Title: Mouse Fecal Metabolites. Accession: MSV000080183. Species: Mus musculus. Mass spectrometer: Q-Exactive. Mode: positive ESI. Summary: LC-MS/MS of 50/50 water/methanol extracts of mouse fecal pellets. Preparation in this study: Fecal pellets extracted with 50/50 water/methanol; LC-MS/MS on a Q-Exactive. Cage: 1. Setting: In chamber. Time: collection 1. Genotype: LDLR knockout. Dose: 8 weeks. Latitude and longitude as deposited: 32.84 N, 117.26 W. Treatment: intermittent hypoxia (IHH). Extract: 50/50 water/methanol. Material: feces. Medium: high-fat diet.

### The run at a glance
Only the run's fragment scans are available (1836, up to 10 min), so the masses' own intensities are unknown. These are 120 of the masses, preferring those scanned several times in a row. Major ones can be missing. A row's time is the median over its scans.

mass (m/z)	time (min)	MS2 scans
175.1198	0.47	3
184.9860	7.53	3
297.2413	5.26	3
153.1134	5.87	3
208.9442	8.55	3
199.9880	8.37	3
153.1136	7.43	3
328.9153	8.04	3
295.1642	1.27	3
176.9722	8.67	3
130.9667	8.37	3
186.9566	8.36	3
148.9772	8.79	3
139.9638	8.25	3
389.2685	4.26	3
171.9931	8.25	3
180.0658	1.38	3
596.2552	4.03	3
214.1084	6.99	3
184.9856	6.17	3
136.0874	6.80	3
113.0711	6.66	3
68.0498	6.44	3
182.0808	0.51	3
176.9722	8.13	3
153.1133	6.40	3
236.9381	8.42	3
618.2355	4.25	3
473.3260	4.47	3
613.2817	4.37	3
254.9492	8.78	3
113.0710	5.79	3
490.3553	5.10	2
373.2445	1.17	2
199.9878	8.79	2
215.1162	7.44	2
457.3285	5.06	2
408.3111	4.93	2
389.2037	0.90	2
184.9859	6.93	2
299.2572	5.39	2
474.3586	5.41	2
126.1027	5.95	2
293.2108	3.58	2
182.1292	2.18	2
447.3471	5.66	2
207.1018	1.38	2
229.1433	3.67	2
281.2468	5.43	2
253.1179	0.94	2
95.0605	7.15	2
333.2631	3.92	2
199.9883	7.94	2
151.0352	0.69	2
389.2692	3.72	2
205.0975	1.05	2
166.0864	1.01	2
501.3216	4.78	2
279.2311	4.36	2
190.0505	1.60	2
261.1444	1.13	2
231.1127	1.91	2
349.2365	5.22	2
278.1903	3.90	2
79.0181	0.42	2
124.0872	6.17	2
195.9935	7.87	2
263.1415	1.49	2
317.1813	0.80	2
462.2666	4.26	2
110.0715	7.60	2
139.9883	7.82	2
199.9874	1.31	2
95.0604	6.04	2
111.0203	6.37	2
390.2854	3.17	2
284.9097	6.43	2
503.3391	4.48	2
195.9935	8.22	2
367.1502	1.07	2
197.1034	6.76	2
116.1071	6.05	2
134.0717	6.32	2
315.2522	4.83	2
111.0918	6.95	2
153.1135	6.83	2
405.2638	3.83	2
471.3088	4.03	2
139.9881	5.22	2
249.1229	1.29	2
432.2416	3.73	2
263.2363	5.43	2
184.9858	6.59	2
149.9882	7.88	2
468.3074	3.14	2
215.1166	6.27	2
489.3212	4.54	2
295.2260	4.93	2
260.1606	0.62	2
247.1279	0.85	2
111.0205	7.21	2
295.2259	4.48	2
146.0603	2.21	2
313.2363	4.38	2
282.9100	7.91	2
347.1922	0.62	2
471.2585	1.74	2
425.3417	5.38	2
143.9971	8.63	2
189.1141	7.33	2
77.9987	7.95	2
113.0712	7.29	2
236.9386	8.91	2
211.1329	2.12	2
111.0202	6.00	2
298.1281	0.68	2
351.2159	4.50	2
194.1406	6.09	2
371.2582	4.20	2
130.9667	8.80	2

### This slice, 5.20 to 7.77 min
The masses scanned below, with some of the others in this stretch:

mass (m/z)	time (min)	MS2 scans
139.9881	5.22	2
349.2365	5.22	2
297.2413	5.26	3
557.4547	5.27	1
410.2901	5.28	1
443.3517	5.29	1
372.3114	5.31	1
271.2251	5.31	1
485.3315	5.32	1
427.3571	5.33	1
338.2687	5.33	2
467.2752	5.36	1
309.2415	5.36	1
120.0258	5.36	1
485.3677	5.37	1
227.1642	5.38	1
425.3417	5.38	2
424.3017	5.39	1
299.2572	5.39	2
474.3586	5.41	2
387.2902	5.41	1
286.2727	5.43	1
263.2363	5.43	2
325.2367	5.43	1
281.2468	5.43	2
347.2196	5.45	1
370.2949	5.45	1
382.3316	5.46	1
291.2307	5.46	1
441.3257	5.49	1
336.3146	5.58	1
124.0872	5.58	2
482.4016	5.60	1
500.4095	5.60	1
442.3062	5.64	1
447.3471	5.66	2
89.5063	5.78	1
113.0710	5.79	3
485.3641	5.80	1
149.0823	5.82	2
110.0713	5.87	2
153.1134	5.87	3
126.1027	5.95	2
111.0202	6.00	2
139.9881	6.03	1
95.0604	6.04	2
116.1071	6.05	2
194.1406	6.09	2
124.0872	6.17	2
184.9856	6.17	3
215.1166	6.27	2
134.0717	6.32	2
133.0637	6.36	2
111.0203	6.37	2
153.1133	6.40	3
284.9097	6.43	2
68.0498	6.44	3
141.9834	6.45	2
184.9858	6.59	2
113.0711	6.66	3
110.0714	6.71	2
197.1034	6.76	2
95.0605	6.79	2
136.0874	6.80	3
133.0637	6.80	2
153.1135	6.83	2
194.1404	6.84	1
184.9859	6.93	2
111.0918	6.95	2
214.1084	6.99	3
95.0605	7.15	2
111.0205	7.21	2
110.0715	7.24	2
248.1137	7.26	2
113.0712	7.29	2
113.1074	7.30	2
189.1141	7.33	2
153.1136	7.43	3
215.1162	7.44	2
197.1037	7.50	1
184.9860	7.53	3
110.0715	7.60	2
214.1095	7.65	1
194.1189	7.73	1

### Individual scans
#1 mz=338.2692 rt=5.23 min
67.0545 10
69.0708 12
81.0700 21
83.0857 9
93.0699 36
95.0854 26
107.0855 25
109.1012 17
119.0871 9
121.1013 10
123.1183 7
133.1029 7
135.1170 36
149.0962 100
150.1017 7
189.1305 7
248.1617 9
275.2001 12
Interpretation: The ion is C20H36NO3+. Confidence 0.91.
Annotated peaks:
  67.0545 C5H7+
  69.0708 C5H9+
  81.0700 C6H9+
  83.0857 C6H11+
  93.0699 C7H9+
  95.0854 C7H11+
  107.0855 C8H11+
  109.1012 C8H13+
  119.0871 C9H11+
  123.1183 C9H15+
  135.1170 C10H15+
  149.0962 C10H13O+
  275.2001 C18H27O2+

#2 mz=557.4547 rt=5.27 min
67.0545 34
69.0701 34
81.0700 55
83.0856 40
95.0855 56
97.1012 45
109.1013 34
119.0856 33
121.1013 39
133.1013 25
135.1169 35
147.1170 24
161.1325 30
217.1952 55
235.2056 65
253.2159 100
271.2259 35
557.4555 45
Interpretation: The ion is C36H61O4+. Confidence 1.00.
Annotated peaks:
  67.0545 C5H7+
  69.0701 C5H9+
  81.0700 C6H9+
  83.0856 C6H11+
  95.0855 C7H11+
  97.1012 C7H13+
  109.1013 C8H13+
  119.0856 C9H11+
  133.1013 C10H13+
  135.1169 C10H15+
  147.1170 C11H15+
  161.1325 C12H17+
  217.1952 C16H25+
  235.2056 C16H27O+
  253.2159 C16H29O2+
  271.2259 C16H31O3+
  557.4555 precursor

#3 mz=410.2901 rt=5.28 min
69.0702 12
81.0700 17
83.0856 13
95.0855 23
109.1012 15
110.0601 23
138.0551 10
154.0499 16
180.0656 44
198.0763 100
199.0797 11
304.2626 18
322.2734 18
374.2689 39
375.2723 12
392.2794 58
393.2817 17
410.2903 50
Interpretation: The ion is C23H40NO5+. Confidence 0.96.
Annotated peaks:
  69.0702 C5H9+
  81.0700 C6H9+
  83.0856 C6H11+
  95.0855 C7H11+
  109.1012 C8H13+
  110.0601 C6H8NO+
  138.0551 C7H8NO2+
  154.0499 C7H8NO3+
  180.0656 C9H10NO3+
  198.0763 C9H12NO4+
  304.2626 C20H34NO+
  322.2734 C20H36NO2+ (C3H4O3 lost)
  374.2689 C23H36NO3+ (2 H2O lost)
  392.2794 C23H38NO4+ (H2O lost)
  410.2903 precursor

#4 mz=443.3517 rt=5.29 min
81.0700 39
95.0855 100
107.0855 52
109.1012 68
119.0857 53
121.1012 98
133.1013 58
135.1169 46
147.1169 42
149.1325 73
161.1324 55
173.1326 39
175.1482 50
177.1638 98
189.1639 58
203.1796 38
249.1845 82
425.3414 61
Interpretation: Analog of Soyaspongenol C (CC1(C)C=CC2(C)CCC3(C)C(=CCC4C5(C)CCC(O)C(C)(CO)C5CCC43C)C2C1); mass difference +1.9793, +O -CH2. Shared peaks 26, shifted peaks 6. Formula C29H46O3, [M+H]+. Treat the relationship as a lead only.
Annotated peaks:
  81.0700 C6H9+
  95.0855 C7H11+
  107.0855 C8H11+
  109.1012 C8H13+
  119.0857 C9H11+
  133.1013 C10H13+
  135.1169 C10H15+
  147.1169 C11H15+
  149.1325 C11H17+
  161.1324 C12H17+
  173.1326 C13H17+
  175.1482 C13H19+
  177.1638 C13H21+
  189.1639 C14H21+
  203.1796 C15H23+
  249.1845 C16H25O2+
  425.3414 C29H45O2+ (H2O lost)

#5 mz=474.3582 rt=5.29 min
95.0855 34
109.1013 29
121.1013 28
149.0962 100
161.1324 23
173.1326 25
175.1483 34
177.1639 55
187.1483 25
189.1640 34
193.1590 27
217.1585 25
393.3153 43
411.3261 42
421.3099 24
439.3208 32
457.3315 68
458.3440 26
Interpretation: Ion C29H48NO4+, likely [M+NH4]+ of C29H44O4; structure open. Confidence 0.97.
Structure candidates for C29H44O4 [M+NH4]+, most likely first:
  CC(C)=CCCC1=C2C(CC3(C)C2CC(O)C2C4(C)CCC(O)C(C)C4CCC23C)OC1=O, p=0.06
  30-Norhederagenin, C=C1CCC2(C(=O)O)CCC3(C)C(=CCC4C5(C)CCC(O)C(C)(CO)C5CCC43C)C2C1, p=0.03
  CC1CCCC2(C(=O)O)CCC3(C)C(=CCC4C5(C)CC(=O)C(O)C(C)(C)C5CCC43C)C12, p=0.03
  not listed, p=0.88
Annotated peaks:
  95.0855 C7H11+
  109.1013 C8H13+
  149.0962 C10H13O+
  161.1324 C12H17+
  173.1326 C13H17+
  175.1483 C13H19+
  177.1639 C13H21+
  187.1483 C14H19+
  189.1640 C14H21+
  193.1590 C13H21O+
  217.1585 C15H21O+
  393.3153 C28H41O+
  411.3261 C28H43O2+ (CH5NO2 lost)
  421.3099 C29H41O2+ (2 H2O + NH3 lost)
  439.3208 C29H43O3+ (H2O + NH3 lost)
  457.3315 C29H45O4+ (NH3 lost)

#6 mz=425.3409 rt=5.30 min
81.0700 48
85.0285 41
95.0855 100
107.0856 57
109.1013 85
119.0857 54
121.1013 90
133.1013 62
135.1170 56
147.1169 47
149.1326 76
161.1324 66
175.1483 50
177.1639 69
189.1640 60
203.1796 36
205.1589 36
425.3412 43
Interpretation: The ion is C29H45O2+. Confidence 1.00.
Annotated peaks:
  81.0700 C6H9+
  85.0285 C4H5O2+
  95.0855 C7H11+
  107.0856 C8H11+
  109.1013 C8H13+
  119.0857 C9H11+
  133.1013 C10H13+
  135.1170 C10H15+
  147.1169 C11H15+
  149.1326 C11H17+
  161.1324 C12H17+
  175.1483 C13H19+
  177.1639 C13H21+
  189.1640 C14H21+
  203.1796 C15H23+
  205.1589 C14H21O+
  425.3412 precursor

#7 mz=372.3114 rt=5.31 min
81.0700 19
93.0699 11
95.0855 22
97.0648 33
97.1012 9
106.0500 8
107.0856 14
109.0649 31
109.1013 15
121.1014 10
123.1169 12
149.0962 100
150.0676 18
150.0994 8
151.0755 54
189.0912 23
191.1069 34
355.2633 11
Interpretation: Best ion formula, uncertain: C21H42NO4+. Confidence 0.59.
Annotated peaks:
  81.0700 C6H9+
  93.0699 C7H9+
  95.0855 C7H11+
  97.0648 C6H9O+
  97.1012 C7H13+
  106.0500 C3H8NO3+
  107.0856 C8H11+
  109.0649 C7H9O+
  109.1013 C8H13+
  123.1169 C9H15+
  149.0962 C10H13O+
  151.0755 C9H11O2+
  191.1069 C12H15O2+

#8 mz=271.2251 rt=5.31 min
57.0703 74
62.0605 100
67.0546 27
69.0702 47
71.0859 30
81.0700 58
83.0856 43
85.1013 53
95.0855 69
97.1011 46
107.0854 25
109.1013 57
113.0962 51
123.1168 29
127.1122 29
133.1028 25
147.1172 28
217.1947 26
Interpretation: The ion is C16H31O3+. Confidence 1.00.
Annotated peaks:
  57.0703 C4H9+
  67.0546 C5H7+
  69.0702 C5H9+
  71.0859 C5H11+
  81.0700 C6H9+
  83.0856 C6H11+
  85.1013 C6H13+
  95.0855 C7H11+
  97.1011 C7H13+
  107.0854 C8H11+
  109.1013 C8H13+
  113.0962 C7H13O+
  123.1168 C9H15+
  127.1122 C8H15O+
  133.1028 C10H13+
  147.1172 C11H15+
  217.1947 C16H25+ (3 H2O lost)

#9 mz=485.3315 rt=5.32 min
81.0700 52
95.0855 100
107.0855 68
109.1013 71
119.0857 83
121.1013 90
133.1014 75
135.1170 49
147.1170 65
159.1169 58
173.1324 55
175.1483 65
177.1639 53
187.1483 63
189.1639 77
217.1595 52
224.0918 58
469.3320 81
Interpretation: The ion is C30H45O5+. Confidence 1.00.
Annotated peaks:
  81.0700 C6H9+
  95.0855 C7H11+
  107.0855 C8H11+
  109.1013 C8H13+
  119.0857 C9H11+
  133.1014 C10H13+
  135.1170 C10H15+
  147.1170 C11H15+
  159.1169 C12H15+
  173.1324 C13H17+
  175.1483 C13H19+
  177.1639 C13H21+
  187.1483 C14H19+
  189.1639 C14H21+
  217.1595 C15H21O+

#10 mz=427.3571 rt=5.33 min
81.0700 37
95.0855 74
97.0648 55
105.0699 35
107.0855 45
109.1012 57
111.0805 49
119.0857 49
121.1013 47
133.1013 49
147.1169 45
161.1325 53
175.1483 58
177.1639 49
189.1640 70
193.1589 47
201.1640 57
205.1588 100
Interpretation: The ion is C29H47O2+. Confidence 1.00.
Annotated peaks:
  81.0700 C6H9+
  95.0855 C7H11+
  97.0648 C6H9O+
  105.0699 C8H9+
  107.0855 C8H11+
  109.1012 C8H13+
  111.0805 C7H11O+
  119.0857 C9H11+
  133.1013 C10H13+
  147.1169 C11H15+
  161.1325 C12H17+
  175.1483 C13H19+
  177.1639 C13H21+
  189.1640 C14H21+
  193.1589 C13H21O+
  201.1640 C15H21+
  205.1588 C14H21O+

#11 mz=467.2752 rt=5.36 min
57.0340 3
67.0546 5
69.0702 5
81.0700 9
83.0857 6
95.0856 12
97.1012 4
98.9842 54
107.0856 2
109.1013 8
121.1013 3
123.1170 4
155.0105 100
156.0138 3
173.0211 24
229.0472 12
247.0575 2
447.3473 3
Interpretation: Ion C22H44O8P+, likely [M+H]+ of C22H43O8P; structure open. Confidence 0.93. Class: Glycerophospholipids.
Annotated peaks:
  67.0546 C5H7+
  69.0702 C5H9+
  81.0700 C6H9+
  83.0857 C6H11+
  95.0856 C7H11+
  97.1012 C7H13+
  98.9842 H4O4P+
  109.1013 C8H13+
  155.0105 C3H8O5P+
  173.0211 C3H10O6P+
  229.0472 C6H14O7P+

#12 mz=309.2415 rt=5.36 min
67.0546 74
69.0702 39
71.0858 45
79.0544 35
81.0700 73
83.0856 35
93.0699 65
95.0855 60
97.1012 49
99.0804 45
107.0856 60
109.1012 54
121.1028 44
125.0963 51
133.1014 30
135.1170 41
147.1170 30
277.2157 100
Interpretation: The ion is C19H33O3+. Confidence 1.00. Class: Fatty Acyls.
Annotated peaks:
  67.0546 C5H7+
  69.0702 C5H9+
  71.0858 C5H11+
  79.0544 C6H7+
  81.0700 C6H9+
  83.0856 C6H11+
  93.0699 C7H9+
  95.0855 C7H11+
  97.1012 C7H13+
  99.0804 C6H11O+
  107.0856 C8H11+
  109.1012 C8H13+
  125.0963 C8H13O+
  133.1014 C10H13+
  135.1170 C10H15+
  147.1170 C11H15+
  277.2157 C18H29O2+ (CH4O lost)

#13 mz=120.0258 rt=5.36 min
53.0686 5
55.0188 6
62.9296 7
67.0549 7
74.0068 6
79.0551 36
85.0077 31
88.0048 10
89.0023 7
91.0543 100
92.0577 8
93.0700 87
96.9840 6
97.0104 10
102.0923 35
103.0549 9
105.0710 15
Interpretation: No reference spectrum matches. No formula scored well.

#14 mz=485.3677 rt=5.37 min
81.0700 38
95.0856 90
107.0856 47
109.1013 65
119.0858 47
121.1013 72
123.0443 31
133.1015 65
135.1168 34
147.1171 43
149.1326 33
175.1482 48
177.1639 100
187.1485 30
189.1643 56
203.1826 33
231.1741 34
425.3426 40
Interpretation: The ion is C31H49O4+. Confidence 1.00.
Annotated peaks:
  81.0700 C6H9+
  95.0856 C7H11+
  107.0856 C8H11+
  109.1013 C8H13+
  119.0858 C9H11+
  123.0443 C7H7O2+
  133.1015 C10H13+
  135.1168 C10H15+
  147.1171 C11H15+
  149.1326 C11H17+
  175.1482 C13H19+
  177.1639 C13H21+
  187.1485 C14H19+
  189.1643 C14H21+
  231.1741 C16H23O+
  425.3426 C29H45O2+ (C2H4O2 lost)

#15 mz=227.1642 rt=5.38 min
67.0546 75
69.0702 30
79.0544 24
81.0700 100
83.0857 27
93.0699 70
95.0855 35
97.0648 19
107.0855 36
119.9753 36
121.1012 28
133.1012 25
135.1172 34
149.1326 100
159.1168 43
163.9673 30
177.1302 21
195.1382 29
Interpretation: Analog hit: Dodecanedioic acid | O=C(O)CCCCCCCCCCC(=O)O | [M+H-H2O]+ | delta +14.0157 | +CH2. (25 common, 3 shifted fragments) That gives C13H23O3+. The formula is firmer than the structure.
Annotated peaks:
  67.0546 C5H7+
  69.0702 C5H9+
  79.0544 C6H7+
  81.0700 C6H9+
  83.0857 C6H11+
  93.0699 C7H9+
  95.0855 C7H11+
  97.0648 C6H9O+
  107.0855 C8H11+
  133.1012 C10H13+
  135.1172 C10H15+ (C3H8O3 lost)
  149.1326 C11H17+ (C2H6O3 lost)
  159.1168 C12H15+

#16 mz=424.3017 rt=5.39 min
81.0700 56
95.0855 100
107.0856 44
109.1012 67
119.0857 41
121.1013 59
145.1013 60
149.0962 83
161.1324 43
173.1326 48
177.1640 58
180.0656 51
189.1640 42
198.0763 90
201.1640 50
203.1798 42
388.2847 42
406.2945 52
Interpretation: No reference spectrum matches. No formula scored well. Small ions: 145.1013 C11H13+, 119.0857 C9H11+, 109.1012 C8H13+, 107.0856 C8H11+, 81.0700 C6H9+.

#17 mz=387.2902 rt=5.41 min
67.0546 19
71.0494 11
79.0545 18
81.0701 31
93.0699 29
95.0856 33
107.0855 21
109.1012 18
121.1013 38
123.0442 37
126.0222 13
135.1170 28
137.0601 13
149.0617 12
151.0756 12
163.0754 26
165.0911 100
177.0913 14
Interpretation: Best ion formula, uncertain: C25H39O3+. Confidence 0.70.
Annotated peaks:
  67.0546 C5H7+
  71.0494 C4H7O+
  79.0545 C6H7+
  81.0701 C6H9+
  93.0699 C7H9+
  95.0856 C7H11+
  107.0855 C8H11+
  109.1012 C8H13+
  123.0442 C7H7O2+
  135.1170 C10H15+
  137.0601 C8H9O2+
  151.0756 C9H11O2+
  163.0754 C10H11O2+
  165.0911 C10H13O2+
  177.0913 C11H13O2+

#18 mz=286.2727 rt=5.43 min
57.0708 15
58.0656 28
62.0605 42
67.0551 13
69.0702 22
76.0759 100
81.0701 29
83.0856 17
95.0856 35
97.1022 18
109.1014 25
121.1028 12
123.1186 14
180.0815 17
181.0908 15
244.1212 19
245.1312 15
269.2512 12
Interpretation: Lipid: NAE 15:0 (C17H35NO2, [M+H]+). The spectrum gives chain length, not branching or attachment site.
Annotated peaks:
  57.0708 C4H9+
  58.0656 C3H8N+
  62.0605 C2H8NO+
  67.0551 C5H7+
  69.0702 C5H9+
  76.0759 C3H10NO+
  81.0701 C6H9+
  83.0856 C6H11+
  95.0856 C7H11+
  97.1022 C7H13+
  109.1014 C8H13+

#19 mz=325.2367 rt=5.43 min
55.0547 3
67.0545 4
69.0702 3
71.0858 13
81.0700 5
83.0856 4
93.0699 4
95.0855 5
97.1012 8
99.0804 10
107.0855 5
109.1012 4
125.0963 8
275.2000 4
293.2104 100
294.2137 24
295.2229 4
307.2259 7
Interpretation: Tentatively the lipid FA 18:3;O2 methyl ester (C19H32O4, [M+H]+). Confidence 0.66.
Annotated peaks:
  71.0858 C5H11+
  81.0700 C6H9+
  95.0855 C7H11+
  97.1012 C7H13+
  99.0804 C6H11O+
  107.0855 C8H11+
  125.0963 C8H13O+
  275.2000 C18H27O2+
  293.2104 C18H29O3+ (CH4O lost)
  307.2259 C19H31O3+ (H2O lost)

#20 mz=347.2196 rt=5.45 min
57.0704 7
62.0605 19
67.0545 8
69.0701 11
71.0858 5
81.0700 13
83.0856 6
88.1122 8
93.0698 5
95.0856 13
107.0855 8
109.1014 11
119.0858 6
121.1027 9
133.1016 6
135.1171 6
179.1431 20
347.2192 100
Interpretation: Comes out with scan 19, and the two masses fit one molecule, C19H32O4, as [M+H]+ there and [M+Na]+ here. That would make the ion C19H32NaO4+.
Annotated peaks:
  57.0704 C4H9+
  67.0545 C5H7+
  69.0701 C5H9+
  71.0858 C5H11+
  81.0700 C6H9+
  83.0856 C6H11+
  93.0698 C7H9+
  95.0856 C7H11+
  107.0855 C8H11+
  109.1014 C8H13+
  119.0858 C9H11+
  133.1016 C10H13+
  135.1171 C10H15+
  179.1431 C12H19O+
  347.2192 precursor

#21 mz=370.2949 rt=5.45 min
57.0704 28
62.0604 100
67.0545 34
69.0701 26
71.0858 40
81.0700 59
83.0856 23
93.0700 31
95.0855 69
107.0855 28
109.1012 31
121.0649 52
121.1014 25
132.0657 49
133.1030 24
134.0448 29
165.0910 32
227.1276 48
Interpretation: The ion is C21H40NO4+. Confidence 1.00.
Annotated peaks:
  57.0704 C4H9+
  67.0545 C5H7+
  69.0701 C5H9+
  71.0858 C5H11+
  81.0700 C6H9+
  83.0856 C6H11+
  93.0700 C7H9+
  95.0855 C7H11+
  107.0855 C8H11+
  109.1012 C8H13+
  121.0649 C8H9O+
  165.0910 C10H13O2+
  227.1276 C12H19O4+

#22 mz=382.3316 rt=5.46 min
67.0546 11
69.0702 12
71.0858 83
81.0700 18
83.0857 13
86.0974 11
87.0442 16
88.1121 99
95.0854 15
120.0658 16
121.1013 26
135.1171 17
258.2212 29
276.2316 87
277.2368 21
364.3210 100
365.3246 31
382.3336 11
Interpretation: Ion C23H44NO3+, likely [M+H]+ of C23H43NO3; structure open. Confidence 0.85.
Annotated peaks:
  67.0546 C5H7+
  69.0702 C5H9+
  71.0858 C5H11+
  81.0700 C6H9+
  83.0857 C6H11+
  86.0974 C5H12N+
  87.0442 C4H7O2+
  88.1121 C5H14N+
  95.0854 C7H11+
  120.0658 C4H10NO3+
  135.1171 C10H15+
  364.3210 C23H42NO2+ (H2O lost)
  382.3336 precursor

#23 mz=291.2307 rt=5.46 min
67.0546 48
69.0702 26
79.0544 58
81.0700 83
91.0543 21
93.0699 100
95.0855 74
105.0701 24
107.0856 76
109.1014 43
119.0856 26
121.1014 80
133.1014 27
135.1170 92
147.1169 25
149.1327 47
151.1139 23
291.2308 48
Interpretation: The ion is C19H31O2+. Confidence 1.00.
Annotated peaks:
  67.0546 C5H7+
  69.0702 C5H9+
  79.0544 C6H7+
  81.0700 C6H9+
  91.0543 C7H7+
  93.0699 C7H9+
  95.0855 C7H11+
  105.0701 C8H9+
  107.0856 C8H11+
  109.1014 C8H13+
  119.0856 C9H11+
  133.1014 C10H13+
  135.1170 C10H15+
  147.1169 C11H15+
  149.1327 C11H17+
  291.2308 precursor

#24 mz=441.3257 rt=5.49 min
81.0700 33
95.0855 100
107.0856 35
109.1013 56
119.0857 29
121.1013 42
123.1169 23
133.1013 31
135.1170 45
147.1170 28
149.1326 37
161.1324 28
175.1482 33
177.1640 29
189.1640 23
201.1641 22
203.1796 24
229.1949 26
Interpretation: The ion is C25H45O6+. Another ion of the same compound would help confirm this. Confidence 0.91.
Annotated peaks:
  81.0700 C6H9+
  95.0855 C7H11+
  107.0856 C8H11+
  109.1013 C8H13+
  119.0857 C9H11+
  123.1169 C9H15+
  133.1013 C10H13+
  135.1170 C10H15+
  147.1170 C11H15+
  149.1326 C11H17+
  161.1324 C12H17+
  175.1482 C13H19+
  177.1640 C13H21+
  189.1640 C14H21+
  201.1641 C15H21+
  203.1796 C15H23+
  229.1949 C17H25+

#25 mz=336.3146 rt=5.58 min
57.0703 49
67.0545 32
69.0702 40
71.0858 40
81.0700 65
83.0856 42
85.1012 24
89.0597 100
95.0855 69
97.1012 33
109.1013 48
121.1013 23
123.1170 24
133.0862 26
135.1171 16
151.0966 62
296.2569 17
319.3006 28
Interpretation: Likely Triethylene Glycol Monododecyl Ether, CCCCCCCCCCCCOCCOCCOCCO or a close isomer (C18H38O4, [M+NH4]+). Confidence 0.75.
Annotated peaks:
  57.0703 C4H9+
  67.0545 C5H7+
  69.0702 C5H9+
  71.0858 C5H11+
  81.0700 C6H9+
  83.0856 C6H11+
  85.1012 C6H13+
  95.0855 C7H11+
  97.1012 C7H13+
  109.1013 C8H13+
  123.1170 C9H15+
  135.1171 C10H15+
  151.0966 C6H15O4+

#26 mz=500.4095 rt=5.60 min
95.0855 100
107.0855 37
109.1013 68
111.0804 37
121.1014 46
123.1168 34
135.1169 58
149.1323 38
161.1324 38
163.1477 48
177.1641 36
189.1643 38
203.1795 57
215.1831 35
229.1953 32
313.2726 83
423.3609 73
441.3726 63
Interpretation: Best ion formula, uncertain: C32H54NO3+. Confidence 0.76.
Annotated peaks:
  95.0855 C7H11+
  107.0855 C8H11+
  109.1013 C8H13+
  111.0804 C7H11O+
  123.1168 C9H15+
  135.1169 C10H15+
  149.1323 C11H17+
  161.1324 C12H17+
  163.1477 C12H19+
  177.1641 C13H21+
  189.1643 C14H21+
  203.1795 C15H23+
  229.1953 C17H25+
  313.2726 C19H37O3+
  423.3609 C30H47O+ (C2H7NO2 lost)
  441.3726 C30H49O2+ (C2H5NO lost)

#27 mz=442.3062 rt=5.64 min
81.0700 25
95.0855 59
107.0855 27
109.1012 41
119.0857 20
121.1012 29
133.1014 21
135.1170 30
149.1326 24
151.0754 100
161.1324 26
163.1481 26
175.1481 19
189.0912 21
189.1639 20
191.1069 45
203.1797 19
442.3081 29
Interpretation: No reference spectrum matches. Formula candidates: C26H40N3O3+ 0.48. Small ions: 149.1326 C11H17+, 135.1170 C10H15+, 133.1014 C10H13+, 119.0857 C9H11+, 109.1012 C8H13+, 81.0700 C6H9+.

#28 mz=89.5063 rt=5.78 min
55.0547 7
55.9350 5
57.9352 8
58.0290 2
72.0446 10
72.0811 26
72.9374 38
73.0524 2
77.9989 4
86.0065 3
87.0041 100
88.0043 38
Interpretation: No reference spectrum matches. No formula scored well.

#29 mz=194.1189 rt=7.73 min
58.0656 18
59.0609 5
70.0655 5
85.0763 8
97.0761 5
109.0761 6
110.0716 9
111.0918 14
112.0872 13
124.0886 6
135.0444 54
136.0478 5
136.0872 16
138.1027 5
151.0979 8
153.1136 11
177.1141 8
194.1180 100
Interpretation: Best ion formula, uncertain: C11H16NO2+. A better scan would help confirm this. Confidence 0.88.
Annotated peaks:
  58.0656 C3H8N+
  70.0655 C4H8N+
  135.0444 C8H7O2+ (C3H9N lost)
  194.1180 precursor

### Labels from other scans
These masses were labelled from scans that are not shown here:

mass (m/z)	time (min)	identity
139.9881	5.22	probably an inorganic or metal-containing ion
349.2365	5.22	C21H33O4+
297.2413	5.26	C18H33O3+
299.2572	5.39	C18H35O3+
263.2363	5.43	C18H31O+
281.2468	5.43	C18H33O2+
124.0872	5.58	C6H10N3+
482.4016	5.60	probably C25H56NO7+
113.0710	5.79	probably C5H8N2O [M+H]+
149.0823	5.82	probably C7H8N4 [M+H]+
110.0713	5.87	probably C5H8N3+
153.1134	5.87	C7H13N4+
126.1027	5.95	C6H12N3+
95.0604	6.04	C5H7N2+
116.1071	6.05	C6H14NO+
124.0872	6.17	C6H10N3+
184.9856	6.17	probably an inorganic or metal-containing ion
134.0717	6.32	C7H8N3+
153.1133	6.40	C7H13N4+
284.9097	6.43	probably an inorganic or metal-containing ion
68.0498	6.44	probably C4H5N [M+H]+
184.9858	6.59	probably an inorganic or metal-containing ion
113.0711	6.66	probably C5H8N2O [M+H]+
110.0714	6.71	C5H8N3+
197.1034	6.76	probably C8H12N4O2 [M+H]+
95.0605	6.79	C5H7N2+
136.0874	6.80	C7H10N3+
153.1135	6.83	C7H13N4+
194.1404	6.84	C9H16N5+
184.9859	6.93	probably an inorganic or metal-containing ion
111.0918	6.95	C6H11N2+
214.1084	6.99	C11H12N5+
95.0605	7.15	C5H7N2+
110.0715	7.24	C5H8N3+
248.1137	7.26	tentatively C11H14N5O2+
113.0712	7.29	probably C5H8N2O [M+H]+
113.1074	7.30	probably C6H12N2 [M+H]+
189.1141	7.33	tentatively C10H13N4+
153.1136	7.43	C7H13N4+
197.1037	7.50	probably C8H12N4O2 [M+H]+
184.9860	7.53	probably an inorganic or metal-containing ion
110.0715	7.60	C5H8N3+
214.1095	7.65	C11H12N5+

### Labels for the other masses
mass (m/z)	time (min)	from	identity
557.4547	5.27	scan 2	C36H61O4+
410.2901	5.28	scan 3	C23H40NO5+
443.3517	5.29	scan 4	probably C29H46O3 [M+H]+
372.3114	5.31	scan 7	tentatively C21H42NO4+
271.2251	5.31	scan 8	C16H31O3+
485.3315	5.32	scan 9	C30H45O5+
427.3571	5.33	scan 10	C29H47O2+
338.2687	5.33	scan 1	C20H36NO3+
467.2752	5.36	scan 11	probably C22H43O8P [M+H]+
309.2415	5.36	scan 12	C19H33O3+
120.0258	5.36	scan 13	unknown
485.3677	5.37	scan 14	C31H49O4+
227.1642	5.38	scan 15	C13H23O3+
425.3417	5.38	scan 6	C29H45O2+
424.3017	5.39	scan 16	unknown
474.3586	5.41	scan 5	probably C29H44O4 [M+NH4]+
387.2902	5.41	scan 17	tentatively C25H39O3+
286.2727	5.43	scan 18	NAE 15:0, C17H35NO2 [M+H]+
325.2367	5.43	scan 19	tentatively FA 18:3;O2 methyl ester, C19H32O4 [M+H]+
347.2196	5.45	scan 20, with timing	probably [M+Na]+ of the molecule that gives 325.2367 (tentatively FA 18:3;O2 methyl ester)
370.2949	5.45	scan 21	C21H40NO4+
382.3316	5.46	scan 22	probably C23H43NO3 [M+H]+
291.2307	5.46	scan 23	C19H31O2+
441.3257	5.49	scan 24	probably C25H45O6+
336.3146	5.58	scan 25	likely Triethylene Glycol Monododecyl Ether or an isomer, C18H38O4 [M+NH4]+, usually a lab contaminant
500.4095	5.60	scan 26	tentatively C32H54NO3+
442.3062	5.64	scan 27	unknown
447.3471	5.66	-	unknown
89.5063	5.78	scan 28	unknown
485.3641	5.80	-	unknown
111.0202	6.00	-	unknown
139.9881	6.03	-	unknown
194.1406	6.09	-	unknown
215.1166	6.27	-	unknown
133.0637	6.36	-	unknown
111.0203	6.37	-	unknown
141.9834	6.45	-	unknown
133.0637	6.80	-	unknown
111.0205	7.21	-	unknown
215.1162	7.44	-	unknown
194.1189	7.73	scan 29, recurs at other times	tentatively C11H16NO2+ (perhaps background, or a peak's tail)

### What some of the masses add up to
- At 5.43 min, 2 masses probably come from one molecule, tentatively FA 18:3;O2 methyl ester (C19H32O4): 325.2367 [M+H]+ and 347.2196 [M+Na]+.